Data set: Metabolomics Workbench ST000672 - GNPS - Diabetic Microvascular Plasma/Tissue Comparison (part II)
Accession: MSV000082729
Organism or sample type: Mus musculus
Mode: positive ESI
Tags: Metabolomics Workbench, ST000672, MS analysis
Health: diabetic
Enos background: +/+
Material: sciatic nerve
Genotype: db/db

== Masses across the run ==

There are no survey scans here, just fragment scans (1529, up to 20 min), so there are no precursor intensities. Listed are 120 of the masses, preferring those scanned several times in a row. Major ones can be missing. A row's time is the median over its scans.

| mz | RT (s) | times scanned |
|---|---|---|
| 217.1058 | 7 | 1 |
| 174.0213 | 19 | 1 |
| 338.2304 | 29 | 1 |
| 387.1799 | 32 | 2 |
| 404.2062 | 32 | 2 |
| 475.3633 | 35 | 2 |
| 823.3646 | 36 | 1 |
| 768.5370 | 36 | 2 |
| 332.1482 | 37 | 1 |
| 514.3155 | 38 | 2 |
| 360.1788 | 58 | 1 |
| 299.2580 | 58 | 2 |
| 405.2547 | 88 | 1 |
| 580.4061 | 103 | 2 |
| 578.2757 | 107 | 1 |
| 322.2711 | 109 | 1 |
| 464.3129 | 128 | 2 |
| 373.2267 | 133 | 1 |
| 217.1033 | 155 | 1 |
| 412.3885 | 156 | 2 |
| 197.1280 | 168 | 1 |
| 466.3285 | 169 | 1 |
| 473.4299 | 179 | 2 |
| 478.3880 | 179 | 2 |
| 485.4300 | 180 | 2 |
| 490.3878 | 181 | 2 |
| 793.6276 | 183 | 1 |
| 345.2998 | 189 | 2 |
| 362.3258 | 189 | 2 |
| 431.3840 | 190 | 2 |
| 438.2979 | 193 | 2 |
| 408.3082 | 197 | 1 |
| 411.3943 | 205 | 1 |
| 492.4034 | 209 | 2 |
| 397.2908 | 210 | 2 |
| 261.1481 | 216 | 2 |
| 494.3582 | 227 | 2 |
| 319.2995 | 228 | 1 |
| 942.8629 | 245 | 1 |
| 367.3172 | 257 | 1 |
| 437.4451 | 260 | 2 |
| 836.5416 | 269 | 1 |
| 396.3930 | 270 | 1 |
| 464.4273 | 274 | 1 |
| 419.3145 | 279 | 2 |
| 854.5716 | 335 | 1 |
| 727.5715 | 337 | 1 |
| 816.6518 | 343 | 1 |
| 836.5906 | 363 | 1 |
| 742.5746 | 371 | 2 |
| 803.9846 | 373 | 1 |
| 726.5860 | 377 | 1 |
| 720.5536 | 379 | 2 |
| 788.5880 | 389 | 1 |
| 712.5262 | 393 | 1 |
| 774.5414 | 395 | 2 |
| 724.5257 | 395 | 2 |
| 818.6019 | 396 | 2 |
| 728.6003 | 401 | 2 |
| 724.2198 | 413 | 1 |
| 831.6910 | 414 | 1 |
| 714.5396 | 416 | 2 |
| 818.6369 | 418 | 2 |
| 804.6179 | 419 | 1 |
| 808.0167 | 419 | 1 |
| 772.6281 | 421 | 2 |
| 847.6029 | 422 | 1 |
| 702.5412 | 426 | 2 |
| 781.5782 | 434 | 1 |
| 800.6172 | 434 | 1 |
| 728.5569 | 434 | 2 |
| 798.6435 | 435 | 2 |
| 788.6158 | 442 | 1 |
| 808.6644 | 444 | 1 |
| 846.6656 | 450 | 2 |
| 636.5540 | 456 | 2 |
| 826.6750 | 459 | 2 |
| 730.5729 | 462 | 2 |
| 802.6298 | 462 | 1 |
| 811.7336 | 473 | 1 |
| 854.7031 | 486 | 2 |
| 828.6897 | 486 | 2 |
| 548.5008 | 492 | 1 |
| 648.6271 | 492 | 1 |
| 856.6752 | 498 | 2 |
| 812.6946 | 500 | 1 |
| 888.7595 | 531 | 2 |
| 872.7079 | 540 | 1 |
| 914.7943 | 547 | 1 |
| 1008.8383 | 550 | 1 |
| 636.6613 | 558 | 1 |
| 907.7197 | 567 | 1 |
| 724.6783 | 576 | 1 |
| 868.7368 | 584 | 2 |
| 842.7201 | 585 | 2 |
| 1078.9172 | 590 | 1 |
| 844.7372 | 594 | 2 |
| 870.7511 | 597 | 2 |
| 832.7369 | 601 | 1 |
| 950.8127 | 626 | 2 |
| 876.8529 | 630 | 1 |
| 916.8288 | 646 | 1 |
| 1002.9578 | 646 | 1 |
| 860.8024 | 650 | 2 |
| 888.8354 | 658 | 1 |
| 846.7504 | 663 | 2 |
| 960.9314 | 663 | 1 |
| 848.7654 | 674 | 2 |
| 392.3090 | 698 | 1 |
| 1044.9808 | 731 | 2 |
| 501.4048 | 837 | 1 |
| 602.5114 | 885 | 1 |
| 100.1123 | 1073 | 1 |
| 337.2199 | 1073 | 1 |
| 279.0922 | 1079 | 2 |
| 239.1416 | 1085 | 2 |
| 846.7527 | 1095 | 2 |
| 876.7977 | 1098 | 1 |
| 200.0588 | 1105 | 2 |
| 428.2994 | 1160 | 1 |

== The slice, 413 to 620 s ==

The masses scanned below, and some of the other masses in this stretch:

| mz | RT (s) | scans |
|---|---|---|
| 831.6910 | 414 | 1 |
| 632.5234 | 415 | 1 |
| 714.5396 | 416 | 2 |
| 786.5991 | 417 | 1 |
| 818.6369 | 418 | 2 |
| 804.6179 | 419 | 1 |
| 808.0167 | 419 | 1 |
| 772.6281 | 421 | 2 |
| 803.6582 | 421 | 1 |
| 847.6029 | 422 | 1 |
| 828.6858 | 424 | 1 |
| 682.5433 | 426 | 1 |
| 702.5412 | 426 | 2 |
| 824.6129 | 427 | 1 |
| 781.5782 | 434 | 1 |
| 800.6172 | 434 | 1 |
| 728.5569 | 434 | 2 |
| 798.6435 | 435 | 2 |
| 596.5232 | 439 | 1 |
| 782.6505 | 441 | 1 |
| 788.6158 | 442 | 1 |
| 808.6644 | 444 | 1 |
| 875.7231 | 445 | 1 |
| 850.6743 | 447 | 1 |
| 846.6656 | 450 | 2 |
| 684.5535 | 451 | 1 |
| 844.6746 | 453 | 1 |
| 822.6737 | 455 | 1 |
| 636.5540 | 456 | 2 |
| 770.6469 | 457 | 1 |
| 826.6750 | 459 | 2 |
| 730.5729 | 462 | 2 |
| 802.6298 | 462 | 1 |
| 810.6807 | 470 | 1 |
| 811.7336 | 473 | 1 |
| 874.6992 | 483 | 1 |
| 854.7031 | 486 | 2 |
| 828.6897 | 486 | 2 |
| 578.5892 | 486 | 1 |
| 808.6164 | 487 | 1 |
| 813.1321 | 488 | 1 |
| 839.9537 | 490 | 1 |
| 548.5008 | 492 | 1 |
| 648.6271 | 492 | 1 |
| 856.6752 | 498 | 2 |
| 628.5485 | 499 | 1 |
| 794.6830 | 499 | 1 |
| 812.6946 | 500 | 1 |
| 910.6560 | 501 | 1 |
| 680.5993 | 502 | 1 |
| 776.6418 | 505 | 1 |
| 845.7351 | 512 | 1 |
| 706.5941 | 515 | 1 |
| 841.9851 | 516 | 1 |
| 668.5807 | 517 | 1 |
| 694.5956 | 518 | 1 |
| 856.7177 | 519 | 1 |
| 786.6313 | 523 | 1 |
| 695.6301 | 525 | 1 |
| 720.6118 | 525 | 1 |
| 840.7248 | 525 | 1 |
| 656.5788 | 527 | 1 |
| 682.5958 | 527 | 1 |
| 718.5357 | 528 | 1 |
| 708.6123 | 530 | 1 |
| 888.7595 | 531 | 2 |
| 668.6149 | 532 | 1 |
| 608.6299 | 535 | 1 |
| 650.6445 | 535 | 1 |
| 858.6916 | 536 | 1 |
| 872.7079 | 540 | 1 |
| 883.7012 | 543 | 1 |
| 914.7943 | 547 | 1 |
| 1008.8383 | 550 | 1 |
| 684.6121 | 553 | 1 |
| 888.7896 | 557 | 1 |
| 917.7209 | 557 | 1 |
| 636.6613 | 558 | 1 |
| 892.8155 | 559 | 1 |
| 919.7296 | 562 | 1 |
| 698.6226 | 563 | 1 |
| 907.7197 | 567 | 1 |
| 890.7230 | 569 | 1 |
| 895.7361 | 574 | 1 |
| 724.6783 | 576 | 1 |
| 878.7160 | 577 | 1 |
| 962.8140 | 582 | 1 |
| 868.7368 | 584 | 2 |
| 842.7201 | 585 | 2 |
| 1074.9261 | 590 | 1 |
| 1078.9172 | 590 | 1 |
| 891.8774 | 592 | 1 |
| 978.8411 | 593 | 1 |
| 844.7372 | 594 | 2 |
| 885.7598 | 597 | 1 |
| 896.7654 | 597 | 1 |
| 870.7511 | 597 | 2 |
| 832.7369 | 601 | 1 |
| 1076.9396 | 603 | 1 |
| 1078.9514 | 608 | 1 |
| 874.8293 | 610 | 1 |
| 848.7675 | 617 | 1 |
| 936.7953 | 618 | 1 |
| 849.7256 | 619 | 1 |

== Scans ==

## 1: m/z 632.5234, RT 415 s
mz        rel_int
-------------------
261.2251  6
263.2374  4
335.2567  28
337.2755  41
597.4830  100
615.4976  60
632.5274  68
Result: Composition C39H70NO5+; not identified further.
Assigned peaks:
632.5274 = C39H70NO5+ (precursor)
615.4976 = C39H67O5+
337.2755 = C21H37O3+
335.2567 = C21H35O3+
263.2374 = C18H31O+

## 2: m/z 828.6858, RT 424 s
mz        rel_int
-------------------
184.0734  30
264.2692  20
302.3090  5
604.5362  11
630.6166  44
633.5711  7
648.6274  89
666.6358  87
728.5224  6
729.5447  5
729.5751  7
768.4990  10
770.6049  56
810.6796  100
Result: Tentatively the lipid HexCer 42:1;O3 (C48H93NO9, [M+H]+).
Assigned peaks:
810.6796 = C48H92NO8+
666.6358 = C46H82O2+•
648.6274 = C42H82NO3+
630.6166 = C42H80NO2+
264.2692 = C18H34N+

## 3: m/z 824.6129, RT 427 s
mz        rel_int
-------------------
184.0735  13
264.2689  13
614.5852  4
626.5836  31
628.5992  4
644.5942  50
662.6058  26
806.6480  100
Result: Tentative composition C47H87NO8P+.
Assigned peaks:
264.2689 = C18H34N+
184.0735 = C5H15NO4P+

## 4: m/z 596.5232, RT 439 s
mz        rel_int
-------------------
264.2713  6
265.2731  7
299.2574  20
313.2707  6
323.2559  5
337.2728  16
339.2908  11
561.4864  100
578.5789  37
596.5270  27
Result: Tentative composition C36H70NO5+.
Assigned peaks:
596.5270 = C36H70NO5+ (precursor)
561.4864 = C36H65O4+
339.2908 = C21H39O3+
337.2728 = C21H37O3+
299.2574 = C18H35O3+

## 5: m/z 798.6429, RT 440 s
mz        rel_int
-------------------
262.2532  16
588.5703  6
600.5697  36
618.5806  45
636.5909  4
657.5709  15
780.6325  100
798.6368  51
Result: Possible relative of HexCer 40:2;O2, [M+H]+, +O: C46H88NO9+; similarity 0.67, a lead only. Losses from the precursor: C6H12O6 to 618.5806.

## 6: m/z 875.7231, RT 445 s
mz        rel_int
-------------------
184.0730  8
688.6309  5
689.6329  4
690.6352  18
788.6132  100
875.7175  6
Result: Tentatively the lipid PC 41:1 (C49H96NO8P, [M+NH4]+).
Assigned peaks:
875.7175 = C49H100N2O8P+ (precursor)
788.6132 = C44H87NO8P+
690.6352 = C48H82O2+•
184.0730 = C5H15NO4P+

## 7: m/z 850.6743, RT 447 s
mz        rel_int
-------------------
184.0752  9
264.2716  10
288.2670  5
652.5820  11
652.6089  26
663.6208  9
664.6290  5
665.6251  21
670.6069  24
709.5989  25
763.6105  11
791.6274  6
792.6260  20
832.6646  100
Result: Probably HexCer 44:4;O3, C50H91NO9, as [M+H]+.
Assigned peaks:
832.6646 = C50H90NO8+
763.6105 = C46H83O8+
709.5989 = C43H81O7+
670.6069 = C48H78O+•
665.6251 = C46H81O2+
664.6290 = C42H82NO4+
652.5820 = C44H76O3+•
184.0752 = C12H10NO+

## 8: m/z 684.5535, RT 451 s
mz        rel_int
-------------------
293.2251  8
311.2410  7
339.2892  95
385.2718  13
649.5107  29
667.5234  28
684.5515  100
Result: Not annotated.

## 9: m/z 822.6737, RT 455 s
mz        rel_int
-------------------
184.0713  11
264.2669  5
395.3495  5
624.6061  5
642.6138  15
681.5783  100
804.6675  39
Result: Losses from the precursor: H2O to 804.6675, C6H12O6 to 642.6138.

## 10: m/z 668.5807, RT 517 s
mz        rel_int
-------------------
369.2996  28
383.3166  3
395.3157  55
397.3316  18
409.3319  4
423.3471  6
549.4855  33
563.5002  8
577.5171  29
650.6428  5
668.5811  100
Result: Tentative composition C40H78NO6+.
Assigned peaks:
668.5811 = C40H78NO6+ (precursor)
577.5171 = C37H69O4+
549.4855 = C35H65O4+
423.3471 = C26H47O4+
409.3319 = C25H45O4+
397.3316 = C24H45O4+
395.3157 = C24H43O4+
383.3166 = C23H43O4+
369.2996 = C22H41O4+

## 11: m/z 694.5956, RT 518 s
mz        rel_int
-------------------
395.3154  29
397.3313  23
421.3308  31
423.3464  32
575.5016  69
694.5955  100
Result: Likely formula C42H76O6 ([M+NH4]+, ion C42H80NO6+).
Assigned peaks:
694.5955 = C42H80NO6+ (precursor)
575.5016 = C37H67O4+
423.3464 = C26H47O4+
421.3308 = C26H45O4+
397.3313 = C24H45O4+
395.3154 = C24H43O4+

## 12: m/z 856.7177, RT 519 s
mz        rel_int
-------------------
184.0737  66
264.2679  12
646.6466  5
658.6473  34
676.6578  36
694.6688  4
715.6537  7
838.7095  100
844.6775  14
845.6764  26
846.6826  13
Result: Losses from the precursor: H2O to 838.7095, C6H12O6 to 676.6578.

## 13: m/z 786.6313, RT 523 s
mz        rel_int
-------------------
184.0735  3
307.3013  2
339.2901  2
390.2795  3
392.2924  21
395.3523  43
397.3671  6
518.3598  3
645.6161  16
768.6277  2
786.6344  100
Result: Composition C45H89NO7P+; not identified further. Likely class: Glycerophospholipids.
Assigned peaks:
786.6344 = C45H89NO7P+ (precursor)
768.6277 = C45H87NO6P+
645.6161 = C43H81O3+
518.3598 = C27H53NO6P+
397.3671 = C25H49O3+
395.3523 = C25H47O3+
392.2924 = C20H43NO4P+
339.2901 = C21H39O3+
307.3013 = C21H39O+
184.0735 = C5H15NO4P+

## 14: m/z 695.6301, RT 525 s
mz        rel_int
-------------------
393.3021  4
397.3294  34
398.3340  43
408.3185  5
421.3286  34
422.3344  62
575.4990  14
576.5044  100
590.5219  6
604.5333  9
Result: Tentative composition C43H84NO5+. The selected precursor is its M+1 isotope peak.

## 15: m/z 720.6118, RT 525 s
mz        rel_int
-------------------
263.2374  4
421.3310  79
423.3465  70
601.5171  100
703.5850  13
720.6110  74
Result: Likely formula C44H78O6 ([M+NH4]+, ion C44H82NO6+). Likely class: Glycerolipids.
Assigned peaks:
720.6110 = C44H82NO6+ (precursor)
703.5850 = C44H79O6+
601.5171 = C39H69O4+
423.3465 = C26H47O4+
421.3310 = C26H45O4+
263.2374 = C18H31O+

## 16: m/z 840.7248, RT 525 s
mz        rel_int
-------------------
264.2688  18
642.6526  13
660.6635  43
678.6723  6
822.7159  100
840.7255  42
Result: Likely formula C50H97NO8 ([M+H]+, ion C50H98NO8+). Likely class: Sphingolipids.
Assigned peaks:
840.7255 = C50H98NO8+ (precursor)
822.7159 = C50H96NO7+
660.6635 = C44H86NO2+
642.6526 = C44H84NO+
264.2688 = C18H34N+

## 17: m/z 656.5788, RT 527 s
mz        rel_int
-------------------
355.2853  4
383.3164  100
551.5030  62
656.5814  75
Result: Likely formula C39H74O6 ([M+NH4]+, ion C39H78NO6+).
Assigned peaks:
656.5814 = C39H78NO6+ (precursor)
551.5030 = C35H67O4+
383.3164 = C23H43O4+
355.2853 = C21H39O4+

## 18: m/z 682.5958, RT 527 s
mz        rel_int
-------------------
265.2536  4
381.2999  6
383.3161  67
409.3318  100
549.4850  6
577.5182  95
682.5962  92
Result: triacylglycerol; TG 38:1; C41H76O6; [M+NH4]+. Only the total of carbons and double bonds is known.
Assigned peaks:
682.5962 = C41H80NO6+ (precursor)
577.5182 = C37H69O4+
409.3318 = C25H45O4+
383.3161 = C23H43O4+
381.2999 = C23H41O4+
265.2536 = C18H33O+

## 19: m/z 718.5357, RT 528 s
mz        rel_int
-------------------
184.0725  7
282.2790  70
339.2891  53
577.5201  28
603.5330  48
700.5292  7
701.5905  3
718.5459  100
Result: Composition C39H77NO8P+; not identified further.
Assigned peaks:
718.5459 = C39H77NO8P+ (precursor)
700.5292 = C39H75NO7P+
577.5201 = C37H69O4+
339.2891 = C21H39O3+
282.2790 = C18H36NO+
184.0725 = C5H15NO4P+

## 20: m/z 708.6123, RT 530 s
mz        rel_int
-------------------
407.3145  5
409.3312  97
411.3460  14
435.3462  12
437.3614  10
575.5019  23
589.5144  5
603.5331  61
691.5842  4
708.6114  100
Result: triacylglycerol; TG 40:2; C43H78O6; [M+NH4]+.
Assigned peaks:
708.6114 = C43H82NO6+ (precursor)
691.5842 = C43H79O6+
603.5331 = C39H71O4+
575.5019 = C37H67O4+
437.3614 = C27H49O4+
435.3462 = C27H47O4+
411.3460 = C25H47O4+
409.3312 = C25H45O4+
407.3145 = C25H43O4+

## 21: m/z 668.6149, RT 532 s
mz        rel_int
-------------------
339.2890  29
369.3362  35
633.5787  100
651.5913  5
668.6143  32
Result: diacylglycerol; DG 18:1_20:0; C41H78O5; [M+NH4]+.
Assigned peaks:
668.6143 = C41H82NO5+ (precursor)
651.5913 = C41H79O5+
633.5787 = C41H77O4+
369.3362 = C23H45O3+
339.2890 = C21H39O3+

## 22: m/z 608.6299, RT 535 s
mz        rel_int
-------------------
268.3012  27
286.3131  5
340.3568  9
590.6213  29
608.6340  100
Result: Likely formula C40H81NO2 ([M+H]+, ion C40H82NO2+).
Assigned peaks:
608.6340 = C40H82NO2+ (precursor)
590.6213 = C40H80NO+
340.3568 = C22H46NO+
268.3012 = C18H38N+

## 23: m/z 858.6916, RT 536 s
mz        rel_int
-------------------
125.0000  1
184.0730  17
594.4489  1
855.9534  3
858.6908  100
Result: [M+H]+ of PC 41:1, C49H96NO8P.
Assigned peaks:
858.6908 = C49H97NO8P+ (precursor)
594.4489 = C31H65NO7P+
184.0730 = C5H15NO4P+
125.0000 = C2H6O4P+

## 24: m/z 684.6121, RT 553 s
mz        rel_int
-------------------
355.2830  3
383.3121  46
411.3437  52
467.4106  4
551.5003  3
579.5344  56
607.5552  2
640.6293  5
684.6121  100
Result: Composition C41H82NO6+; not identified further. A better scan would help confirm this.

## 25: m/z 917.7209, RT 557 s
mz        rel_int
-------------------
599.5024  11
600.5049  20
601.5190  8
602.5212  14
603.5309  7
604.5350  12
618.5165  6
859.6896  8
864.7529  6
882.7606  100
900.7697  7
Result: Tentative composition C57H98NaO7+. This ion alone may not settle the call.

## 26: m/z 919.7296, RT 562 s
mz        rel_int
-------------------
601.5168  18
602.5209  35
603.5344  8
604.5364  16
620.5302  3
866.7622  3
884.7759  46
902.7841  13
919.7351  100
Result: Composition C57H100NaO7+; not identified further. This ion alone may not settle the call.

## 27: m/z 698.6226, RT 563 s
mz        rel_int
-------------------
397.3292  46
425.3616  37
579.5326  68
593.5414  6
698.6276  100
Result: Tentative composition C42H84NO6+.
Assigned peaks:
698.6276 = C42H84NO6+ (precursor)
579.5326 = C37H71O4+
425.3616 = C26H49O4+

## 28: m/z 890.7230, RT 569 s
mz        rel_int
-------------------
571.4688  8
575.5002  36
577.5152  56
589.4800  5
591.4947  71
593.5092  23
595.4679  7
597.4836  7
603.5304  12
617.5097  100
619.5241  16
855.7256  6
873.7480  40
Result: Composition C57H96NO6+; not identified further. A better scan would help confirm this.

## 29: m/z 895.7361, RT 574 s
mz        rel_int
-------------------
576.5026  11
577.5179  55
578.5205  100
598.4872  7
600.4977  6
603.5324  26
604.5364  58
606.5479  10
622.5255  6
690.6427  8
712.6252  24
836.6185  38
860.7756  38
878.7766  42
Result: Composition C55H100NaO7+; not identified further. This ion alone may not settle the call.

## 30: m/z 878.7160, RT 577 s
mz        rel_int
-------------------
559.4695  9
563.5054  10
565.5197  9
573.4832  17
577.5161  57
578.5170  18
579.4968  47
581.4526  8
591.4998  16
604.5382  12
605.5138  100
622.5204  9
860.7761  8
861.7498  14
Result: Tentative composition C54H97NNaO6+. This ion alone may not settle the call.
Assigned peaks:
581.4526 = C36H62NaO4+
577.5161 = C35H70NaO4+
573.4832 = C35H66NaO4+

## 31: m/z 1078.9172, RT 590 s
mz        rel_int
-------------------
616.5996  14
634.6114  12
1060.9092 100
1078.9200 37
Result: Likely formula C65H123NO10 ([M+H]+, ion C65H124NO10+).
Structure candidates for C65H123NO10 [M+H]+, most likely first:
CCCCCCC=CCCCCCCCCCC(=O)OC1C(OCC(NC(=O)C(O)CCCCCCCCCCCCCCCCCCCCCC)C(O)C=CCCCCCCCCCCCC)OC(CO)C(O)C1O, p=23%
CCCCCCCCC=CCCCCCCCC(=O)OC1C(OCC(NC(=O)C(O)CCCCCCCCCCCCCCCCCCCCC)C(O)C=CCCCCCCCCCCCCC)OC(CO)C(O)C1O (in silico), p=3%
other, p=74%
Assigned peaks:
1078.9200 = C65H124NO10+ (precursor)
1060.9092 = C65H122NO9+
634.6114 = C41H80NO3+

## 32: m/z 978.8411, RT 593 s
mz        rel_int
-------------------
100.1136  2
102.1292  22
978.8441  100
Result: Tentative composition C63H110NO6+. The selected precursor is its M+2 isotope peak.

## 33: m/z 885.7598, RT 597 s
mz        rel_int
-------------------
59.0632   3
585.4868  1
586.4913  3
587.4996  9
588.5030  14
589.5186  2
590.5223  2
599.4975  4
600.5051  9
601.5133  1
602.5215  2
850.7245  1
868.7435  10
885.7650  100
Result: Tentative composition C55H101N2O6+. This ion alone may not settle the call.
Assigned peaks:
885.7650 = C55H101N2O6+ (precursor)
868.7435 = C55H98NO6+
850.7245 = C55H96NO5+
601.5133 = C34H69N2O6+
599.4975 = C34H67N2O6+
588.5030 = C37H66NO4+
587.4996 = C33H67N2O6+

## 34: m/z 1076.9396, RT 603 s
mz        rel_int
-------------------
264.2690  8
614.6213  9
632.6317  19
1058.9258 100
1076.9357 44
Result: Composition C66H126NO9+; not identified further.

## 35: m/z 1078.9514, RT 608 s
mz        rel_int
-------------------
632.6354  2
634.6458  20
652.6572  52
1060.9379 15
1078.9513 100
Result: Tentatively the lipid HexCer 60:3;O3 (C66H125NO9, [M+H]+). The selected precursor is its M+2 isotope peak.

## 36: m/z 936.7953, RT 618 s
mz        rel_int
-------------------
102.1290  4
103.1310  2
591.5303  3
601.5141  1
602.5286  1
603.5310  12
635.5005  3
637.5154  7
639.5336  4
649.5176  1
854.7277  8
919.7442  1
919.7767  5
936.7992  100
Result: Composition C60H106NO6+; not identified further.
Assigned peaks:
936.7992 = C60H106NO6+ (precursor)
919.7767 = C60H103O6+
854.7277 = C54H96NO6+
649.5176 = C43H69O4+
639.5336 = C42H71O4+
635.5005 = C42H67O4+
602.5286 = C42H68NO+

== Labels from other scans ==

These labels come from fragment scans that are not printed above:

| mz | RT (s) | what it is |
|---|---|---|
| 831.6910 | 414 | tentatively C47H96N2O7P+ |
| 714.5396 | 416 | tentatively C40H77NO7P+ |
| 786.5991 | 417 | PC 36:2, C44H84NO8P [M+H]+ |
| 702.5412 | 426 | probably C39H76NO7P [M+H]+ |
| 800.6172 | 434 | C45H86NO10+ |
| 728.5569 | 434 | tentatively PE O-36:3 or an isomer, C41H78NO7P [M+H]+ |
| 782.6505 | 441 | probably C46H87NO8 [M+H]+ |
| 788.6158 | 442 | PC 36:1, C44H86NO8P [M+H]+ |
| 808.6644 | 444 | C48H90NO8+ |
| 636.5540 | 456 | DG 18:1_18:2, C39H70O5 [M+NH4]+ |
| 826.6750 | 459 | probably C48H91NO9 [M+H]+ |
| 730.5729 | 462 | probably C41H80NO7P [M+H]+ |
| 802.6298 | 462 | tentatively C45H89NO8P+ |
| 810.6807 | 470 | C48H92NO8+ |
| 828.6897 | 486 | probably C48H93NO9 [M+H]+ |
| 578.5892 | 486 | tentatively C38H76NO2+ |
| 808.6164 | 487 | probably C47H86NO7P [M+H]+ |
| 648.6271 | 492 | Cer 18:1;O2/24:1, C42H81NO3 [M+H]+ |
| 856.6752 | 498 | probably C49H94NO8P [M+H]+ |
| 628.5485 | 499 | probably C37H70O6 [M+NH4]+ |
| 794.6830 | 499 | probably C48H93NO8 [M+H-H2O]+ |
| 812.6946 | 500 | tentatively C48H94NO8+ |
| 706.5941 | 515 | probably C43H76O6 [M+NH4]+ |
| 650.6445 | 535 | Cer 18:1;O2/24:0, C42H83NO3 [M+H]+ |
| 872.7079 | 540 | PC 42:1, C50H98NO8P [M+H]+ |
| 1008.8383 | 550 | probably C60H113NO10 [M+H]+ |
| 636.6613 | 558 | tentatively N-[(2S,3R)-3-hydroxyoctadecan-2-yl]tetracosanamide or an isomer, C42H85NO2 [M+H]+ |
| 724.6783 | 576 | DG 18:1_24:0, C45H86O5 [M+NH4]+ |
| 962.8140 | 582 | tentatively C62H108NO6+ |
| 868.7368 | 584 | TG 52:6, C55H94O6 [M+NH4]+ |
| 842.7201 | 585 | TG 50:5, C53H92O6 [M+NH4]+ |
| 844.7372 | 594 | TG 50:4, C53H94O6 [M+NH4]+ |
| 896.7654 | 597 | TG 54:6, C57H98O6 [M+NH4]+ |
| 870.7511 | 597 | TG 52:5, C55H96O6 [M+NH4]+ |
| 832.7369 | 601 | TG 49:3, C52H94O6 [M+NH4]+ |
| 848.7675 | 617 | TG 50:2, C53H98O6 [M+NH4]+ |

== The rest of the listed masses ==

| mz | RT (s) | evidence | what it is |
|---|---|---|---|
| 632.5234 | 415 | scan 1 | C39H70NO5+ |
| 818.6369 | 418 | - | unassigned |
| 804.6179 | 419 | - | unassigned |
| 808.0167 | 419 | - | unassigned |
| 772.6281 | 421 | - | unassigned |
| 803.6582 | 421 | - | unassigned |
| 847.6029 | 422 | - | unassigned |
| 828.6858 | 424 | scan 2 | tentatively HexCer 42:1;O3, C48H93NO9 [M+H]+ |
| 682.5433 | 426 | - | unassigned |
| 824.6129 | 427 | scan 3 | tentatively C47H87NO8P+ |
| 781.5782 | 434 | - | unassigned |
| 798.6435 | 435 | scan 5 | unassigned |
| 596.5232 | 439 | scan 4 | tentatively C36H70NO5+ |
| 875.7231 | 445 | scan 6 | tentatively PC 41:1, C49H96NO8P [M+NH4]+ |
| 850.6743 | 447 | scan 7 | likely HexCer 44:4;O3, C50H91NO9 [M+H]+ |
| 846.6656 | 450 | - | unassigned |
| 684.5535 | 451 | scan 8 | unassigned |
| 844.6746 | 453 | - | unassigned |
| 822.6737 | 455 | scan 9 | unassigned |
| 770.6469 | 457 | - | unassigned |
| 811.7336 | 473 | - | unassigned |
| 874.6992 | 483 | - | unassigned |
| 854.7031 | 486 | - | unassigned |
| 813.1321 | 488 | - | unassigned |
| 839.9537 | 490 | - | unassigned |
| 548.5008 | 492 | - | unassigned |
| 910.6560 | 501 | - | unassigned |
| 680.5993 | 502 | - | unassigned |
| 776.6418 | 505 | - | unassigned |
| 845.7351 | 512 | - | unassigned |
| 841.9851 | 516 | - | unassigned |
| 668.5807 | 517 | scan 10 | tentatively C40H78NO6+ |
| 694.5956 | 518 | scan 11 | probably C42H76O6 [M+NH4]+ |
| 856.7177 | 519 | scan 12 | unassigned |
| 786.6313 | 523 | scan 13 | C45H89NO7P+ |
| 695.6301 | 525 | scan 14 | perhaps an isotope peak of C43H84NO5+ |
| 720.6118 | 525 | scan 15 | probably C44H78O6 [M+NH4]+ |
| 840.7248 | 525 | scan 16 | probably C50H97NO8 [M+H]+ |
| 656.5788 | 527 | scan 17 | probably C39H74O6 [M+NH4]+ |
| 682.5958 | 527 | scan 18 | TG 38:1, C41H76O6 [M+NH4]+ |
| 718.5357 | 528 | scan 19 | C39H77NO8P+ |
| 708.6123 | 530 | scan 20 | TG 40:2, C43H78O6 [M+NH4]+ |
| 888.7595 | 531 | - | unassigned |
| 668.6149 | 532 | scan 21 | DG 18:1_20:0, C41H78O5 [M+NH4]+ |
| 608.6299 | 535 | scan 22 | probably C40H81NO2 [M+H]+ |
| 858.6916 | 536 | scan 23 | PC 41:1, C49H96NO8P [M+H]+ |
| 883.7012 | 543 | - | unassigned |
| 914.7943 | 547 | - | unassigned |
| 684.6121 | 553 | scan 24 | probably C41H82NO6+ |
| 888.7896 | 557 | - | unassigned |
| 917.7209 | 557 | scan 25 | tentatively C57H98NaO7+ |
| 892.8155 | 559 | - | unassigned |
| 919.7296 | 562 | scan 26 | probably C57H100NaO7+ |
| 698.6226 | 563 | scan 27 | tentatively C42H84NO6+ |
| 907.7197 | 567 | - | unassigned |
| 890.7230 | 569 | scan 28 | probably C57H96NO6+ |
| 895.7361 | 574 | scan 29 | probably C55H100NaO7+ |
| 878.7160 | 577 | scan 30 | tentatively C54H97NNaO6+ |
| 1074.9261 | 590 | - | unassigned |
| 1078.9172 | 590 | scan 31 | probably C65H123NO10 [M+H]+ |
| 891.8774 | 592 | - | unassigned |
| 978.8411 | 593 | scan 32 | perhaps an isotope peak of C63H110NO6+ |
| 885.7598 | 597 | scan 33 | tentatively C55H101N2O6+ |
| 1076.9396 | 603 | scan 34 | probably C66H126NO9+ |
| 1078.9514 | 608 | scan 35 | perhaps an isotope peak of C66H126NO9+ |
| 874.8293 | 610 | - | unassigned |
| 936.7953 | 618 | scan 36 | C60H106NO6+ |
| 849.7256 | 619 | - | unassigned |